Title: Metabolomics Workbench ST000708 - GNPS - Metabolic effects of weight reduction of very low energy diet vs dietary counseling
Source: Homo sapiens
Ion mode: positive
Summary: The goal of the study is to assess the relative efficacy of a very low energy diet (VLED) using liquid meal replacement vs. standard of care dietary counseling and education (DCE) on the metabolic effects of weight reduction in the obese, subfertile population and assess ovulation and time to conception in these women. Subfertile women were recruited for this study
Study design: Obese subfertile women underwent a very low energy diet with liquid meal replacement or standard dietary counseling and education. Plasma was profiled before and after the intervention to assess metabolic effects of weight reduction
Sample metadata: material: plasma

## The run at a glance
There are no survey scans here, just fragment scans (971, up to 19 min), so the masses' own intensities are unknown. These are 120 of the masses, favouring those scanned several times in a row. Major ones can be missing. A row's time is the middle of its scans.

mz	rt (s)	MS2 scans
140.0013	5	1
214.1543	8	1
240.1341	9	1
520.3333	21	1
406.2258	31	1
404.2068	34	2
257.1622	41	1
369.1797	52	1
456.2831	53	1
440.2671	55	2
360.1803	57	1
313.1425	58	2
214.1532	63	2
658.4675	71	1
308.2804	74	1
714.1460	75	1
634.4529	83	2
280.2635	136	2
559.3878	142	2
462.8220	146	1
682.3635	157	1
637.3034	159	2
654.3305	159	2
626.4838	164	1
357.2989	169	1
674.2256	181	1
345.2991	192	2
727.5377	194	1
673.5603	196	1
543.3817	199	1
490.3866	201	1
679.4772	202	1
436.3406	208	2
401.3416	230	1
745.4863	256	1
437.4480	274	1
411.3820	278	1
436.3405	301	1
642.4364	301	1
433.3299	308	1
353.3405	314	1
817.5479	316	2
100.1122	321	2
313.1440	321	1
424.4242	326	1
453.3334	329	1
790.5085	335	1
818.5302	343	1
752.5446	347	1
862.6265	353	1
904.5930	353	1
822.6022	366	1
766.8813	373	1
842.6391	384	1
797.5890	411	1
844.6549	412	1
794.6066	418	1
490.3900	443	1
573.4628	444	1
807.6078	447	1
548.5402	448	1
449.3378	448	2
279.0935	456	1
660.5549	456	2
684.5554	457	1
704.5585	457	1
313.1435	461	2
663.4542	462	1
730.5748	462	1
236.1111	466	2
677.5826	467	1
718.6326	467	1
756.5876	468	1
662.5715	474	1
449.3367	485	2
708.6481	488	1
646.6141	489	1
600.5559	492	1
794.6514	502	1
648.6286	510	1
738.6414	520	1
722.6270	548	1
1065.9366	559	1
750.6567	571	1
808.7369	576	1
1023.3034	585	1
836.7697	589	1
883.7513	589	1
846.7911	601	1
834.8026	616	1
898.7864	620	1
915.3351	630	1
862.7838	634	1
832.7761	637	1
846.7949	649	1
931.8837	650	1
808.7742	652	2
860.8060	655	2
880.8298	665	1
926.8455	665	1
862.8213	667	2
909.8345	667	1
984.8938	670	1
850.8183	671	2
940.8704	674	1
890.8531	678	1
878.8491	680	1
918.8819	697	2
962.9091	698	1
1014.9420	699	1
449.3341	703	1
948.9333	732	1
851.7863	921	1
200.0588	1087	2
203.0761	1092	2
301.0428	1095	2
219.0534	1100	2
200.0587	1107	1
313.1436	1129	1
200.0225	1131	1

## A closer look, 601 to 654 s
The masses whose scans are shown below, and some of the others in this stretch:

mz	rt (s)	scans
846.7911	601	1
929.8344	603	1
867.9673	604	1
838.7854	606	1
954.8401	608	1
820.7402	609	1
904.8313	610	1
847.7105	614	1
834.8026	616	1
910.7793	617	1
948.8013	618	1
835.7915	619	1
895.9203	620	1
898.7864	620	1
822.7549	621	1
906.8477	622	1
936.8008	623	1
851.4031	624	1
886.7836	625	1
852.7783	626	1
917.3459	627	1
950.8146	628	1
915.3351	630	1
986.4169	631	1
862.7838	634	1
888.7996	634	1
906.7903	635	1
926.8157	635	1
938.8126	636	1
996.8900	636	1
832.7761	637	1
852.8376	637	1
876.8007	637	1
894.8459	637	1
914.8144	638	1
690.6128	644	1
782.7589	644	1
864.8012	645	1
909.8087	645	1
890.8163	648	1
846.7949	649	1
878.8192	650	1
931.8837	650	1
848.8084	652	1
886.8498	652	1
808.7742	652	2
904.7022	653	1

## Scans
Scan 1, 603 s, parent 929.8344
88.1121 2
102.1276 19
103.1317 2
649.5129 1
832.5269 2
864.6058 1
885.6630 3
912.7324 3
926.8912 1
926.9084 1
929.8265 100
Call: Ion formula probably C59H110NO6+. The selected precursor is its M+1 isotope peak. Estimated probability 0.61.

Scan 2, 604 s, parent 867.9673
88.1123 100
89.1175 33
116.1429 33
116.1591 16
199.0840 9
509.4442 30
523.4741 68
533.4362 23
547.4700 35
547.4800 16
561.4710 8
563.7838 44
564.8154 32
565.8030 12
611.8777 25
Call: Low-mass fragments fit 116.1429 C7H18N+, 88.1123 C5H14N+. No confident formula. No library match.

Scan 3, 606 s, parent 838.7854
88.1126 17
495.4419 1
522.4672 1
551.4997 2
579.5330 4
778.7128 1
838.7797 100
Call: Composition C52H104NO6+; not identified further. Estimated probability 0.99. Class: Glycerolipids.
Assigned peaks: 838.7797 C52H104NO6+ (precursor) | 579.5330 C37H71O4+ | 551.4997 C35H67O4+ | 495.4419 C31H59O4+

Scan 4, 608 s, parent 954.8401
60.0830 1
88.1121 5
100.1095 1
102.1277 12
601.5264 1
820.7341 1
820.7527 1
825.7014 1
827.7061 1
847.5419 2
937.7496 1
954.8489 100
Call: Low-mass fragments fit 102.1277 C6H16N+, 88.1121 C5H14N+. No confident formula. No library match.

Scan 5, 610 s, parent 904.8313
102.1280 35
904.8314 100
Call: Composition C57H110NO6+; not identified further. Estimated probability 0.94.

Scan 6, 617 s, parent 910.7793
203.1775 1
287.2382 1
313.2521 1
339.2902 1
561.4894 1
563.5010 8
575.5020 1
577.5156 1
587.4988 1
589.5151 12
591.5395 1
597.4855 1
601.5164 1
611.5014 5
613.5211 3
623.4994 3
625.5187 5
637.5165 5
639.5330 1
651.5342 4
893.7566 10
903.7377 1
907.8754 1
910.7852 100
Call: Likely formula C58H100O6 ([M+NH4]+, ion C58H104NO6+). Estimated probability 0.99. Class: Glycerolipids.
Assigned peaks: 910.7852 C58H104NO6+ (precursor) | 893.7566 C58H101O6+ (loss of NH3) | 651.5342 C43H71O4+ | 639.5330 C42H71O4+ | 637.5165 C42H69O4+ | 625.5187 C41H69O4+ | 623.4994 C41H67O4+ | 613.5211 C40H69O4+ | 611.5014 C40H67O4+ | 601.5164 C39H69O4+ | 597.4855 C39H65O4+ | 589.5151 C38H69O4+ | 577.5156 C37H69O4+ | 575.5020 C37H67O4+ | 563.5010 C36H67O4+ | 561.4894 C36H65O4+ | 339.2902 C21H39O3+ | 313.2521 C22H33O+ | 287.2382 C20H31O+

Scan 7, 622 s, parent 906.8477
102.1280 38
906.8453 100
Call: Ion formula probably C57H112NO6+. Estimated probability 0.90. Class: Glycerolipids.

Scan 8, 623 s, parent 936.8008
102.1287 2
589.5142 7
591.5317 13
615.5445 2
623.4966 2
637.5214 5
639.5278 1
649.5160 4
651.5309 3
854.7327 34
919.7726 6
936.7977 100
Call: Composition C60H106NO6+; not identified further. Estimated probability 0.99. Class: Glycerolipids.
Assigned peaks: 936.7977 C60H106NO6+ (precursor) | 919.7726 C60H103O6+ (loss of NH3) | 854.7327 C58H96NO3+ | 651.5309 C43H71O4+ | 649.5160 C43H69O4+ | 637.5214 C42H69O4+ | 591.5317 C38H71O4+

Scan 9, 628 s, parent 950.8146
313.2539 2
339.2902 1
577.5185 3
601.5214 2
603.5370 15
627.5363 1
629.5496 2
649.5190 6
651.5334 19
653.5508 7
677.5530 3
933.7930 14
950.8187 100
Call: Composition C61H108NO6+; not identified further. Estimated probability 1.00. Class: Glycerolipids.
Assigned peaks: 950.8187 C61H108NO6+ (precursor) | 933.7930 C61H105O6+ (loss of NH3) | 677.5530 C45H73O4+ | 653.5508 C43H73O4+ | 651.5334 C43H71O4+ | 649.5190 C43H69O4+ | 629.5496 C41H73O4+ | 627.5363 C41H71O4+ | 577.5185 C37H69O4+ | 339.2902 C21H39O3+ | 313.2539 C22H33O+

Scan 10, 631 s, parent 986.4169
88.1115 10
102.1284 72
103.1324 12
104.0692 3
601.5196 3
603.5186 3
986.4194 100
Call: Low-mass fragments fit 102.1284 C6H16N+, 88.1115 C5H14N+. No confident formula. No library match.

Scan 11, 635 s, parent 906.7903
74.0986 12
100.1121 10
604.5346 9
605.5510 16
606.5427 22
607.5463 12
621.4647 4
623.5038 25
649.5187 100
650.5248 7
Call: Ion formula probably C59H104NO5+. Estimated probability 0.75.
Assigned peaks: 649.5187 C43H69O4+ | 623.5038 C41H67O4+ | 607.5463 C42H71O2+ | 606.5427 C38H72NO4+ | 605.5510 C39H73O4+

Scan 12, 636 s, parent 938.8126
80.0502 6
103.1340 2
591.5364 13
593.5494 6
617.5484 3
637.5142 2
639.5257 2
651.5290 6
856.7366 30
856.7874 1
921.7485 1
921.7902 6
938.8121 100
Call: Ion formula probably C60H108NO6+. Estimated probability 0.59.
Assigned peaks: 938.8121 C60H108NO6+ (precursor) | 921.7902 C60H105O6+ (loss of NH3) | 856.7874 C59H102NO2+ | 856.7366 C54H98NO6+ (loss of C6H10) | 617.5484 C40H73O4+ | 593.5494 C38H73O4+ | 591.5364 C38H71O4+

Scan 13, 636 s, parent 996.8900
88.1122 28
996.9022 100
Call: Ion formula probably C64H118NO6+. Estimated probability 0.85. Class: Glycerolipids. This scan alone may not settle the call.

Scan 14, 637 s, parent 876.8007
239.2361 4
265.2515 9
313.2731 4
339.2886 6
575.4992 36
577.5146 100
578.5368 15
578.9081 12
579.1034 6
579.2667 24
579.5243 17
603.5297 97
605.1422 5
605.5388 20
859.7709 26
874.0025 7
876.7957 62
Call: Composition C55H106NO6+; not identified further. This scan alone may not settle the call.

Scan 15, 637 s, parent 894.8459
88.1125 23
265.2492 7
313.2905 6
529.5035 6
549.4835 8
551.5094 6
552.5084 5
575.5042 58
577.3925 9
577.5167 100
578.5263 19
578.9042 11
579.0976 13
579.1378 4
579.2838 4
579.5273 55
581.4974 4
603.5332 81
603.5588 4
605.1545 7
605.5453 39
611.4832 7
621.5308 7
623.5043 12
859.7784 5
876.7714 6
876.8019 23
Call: Composition C56H112NO6+; not identified further. Much of the strong signal is not assigned to this ion.

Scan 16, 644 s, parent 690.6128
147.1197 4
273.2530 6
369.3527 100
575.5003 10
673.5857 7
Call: Probably CE 20:4, C47H76O2, as [M+NH4]+. Estimated probability 0.79.
Assigned peaks: 369.3527 C27H45+

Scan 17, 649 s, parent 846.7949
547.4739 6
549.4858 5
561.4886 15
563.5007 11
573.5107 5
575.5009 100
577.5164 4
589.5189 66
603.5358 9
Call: Ion formula probably C54H104NO5+.
Assigned peaks: 603.5358 C39H71O4+ | 589.5189 C38H69O4+ | 577.5164 C37H69O4+ | 575.5009 C37H67O4+ | 563.5007 C36H67O4+ | 561.4886 C36H65O4+ | 549.4858 C35H65O4+ | 547.4739 C35H63O4+

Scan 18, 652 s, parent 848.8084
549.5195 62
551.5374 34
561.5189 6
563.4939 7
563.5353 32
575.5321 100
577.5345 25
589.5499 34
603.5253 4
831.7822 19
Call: Ion formula probably C54H106NO5+. This scan alone may not settle the call.

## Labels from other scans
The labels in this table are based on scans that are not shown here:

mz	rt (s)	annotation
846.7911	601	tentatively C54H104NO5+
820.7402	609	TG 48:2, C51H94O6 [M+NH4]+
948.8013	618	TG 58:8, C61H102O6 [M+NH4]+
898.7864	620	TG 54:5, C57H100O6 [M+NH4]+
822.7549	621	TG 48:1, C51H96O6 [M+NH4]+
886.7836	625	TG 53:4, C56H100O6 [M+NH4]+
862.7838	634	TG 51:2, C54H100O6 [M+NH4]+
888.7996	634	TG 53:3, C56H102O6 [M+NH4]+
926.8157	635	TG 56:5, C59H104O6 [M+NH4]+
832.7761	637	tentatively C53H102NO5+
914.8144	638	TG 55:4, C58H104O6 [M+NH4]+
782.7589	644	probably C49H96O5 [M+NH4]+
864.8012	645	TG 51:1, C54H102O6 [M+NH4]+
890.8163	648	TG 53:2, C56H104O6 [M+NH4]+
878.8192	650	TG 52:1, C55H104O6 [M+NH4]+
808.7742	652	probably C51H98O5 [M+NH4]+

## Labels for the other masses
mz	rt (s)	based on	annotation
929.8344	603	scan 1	perhaps an isotope peak of C59H110NO6+
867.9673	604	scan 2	no label
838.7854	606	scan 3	C52H104NO6+
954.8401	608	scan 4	no label
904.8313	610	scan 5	C57H110NO6+
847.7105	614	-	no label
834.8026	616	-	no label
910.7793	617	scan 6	probably C58H100O6 [M+NH4]+
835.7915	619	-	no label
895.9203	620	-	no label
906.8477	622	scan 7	tentatively C57H112NO6+
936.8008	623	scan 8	C60H106NO6+
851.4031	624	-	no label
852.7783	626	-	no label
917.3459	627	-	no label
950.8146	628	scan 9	C61H108NO6+
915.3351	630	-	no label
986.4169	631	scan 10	no label
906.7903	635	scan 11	tentatively C59H104NO5+
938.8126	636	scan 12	tentatively C60H108NO6+
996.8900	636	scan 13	tentatively C64H118NO6+
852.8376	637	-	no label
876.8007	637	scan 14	probably C55H106NO6+
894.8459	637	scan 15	probably C56H112NO6+ (the spectrum may be mixed)
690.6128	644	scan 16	likely CE 20:4, C47H76O2 [M+NH4]+
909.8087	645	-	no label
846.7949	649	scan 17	tentatively C54H104NO5+
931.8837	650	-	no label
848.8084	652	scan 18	tentatively C54H106NO5+
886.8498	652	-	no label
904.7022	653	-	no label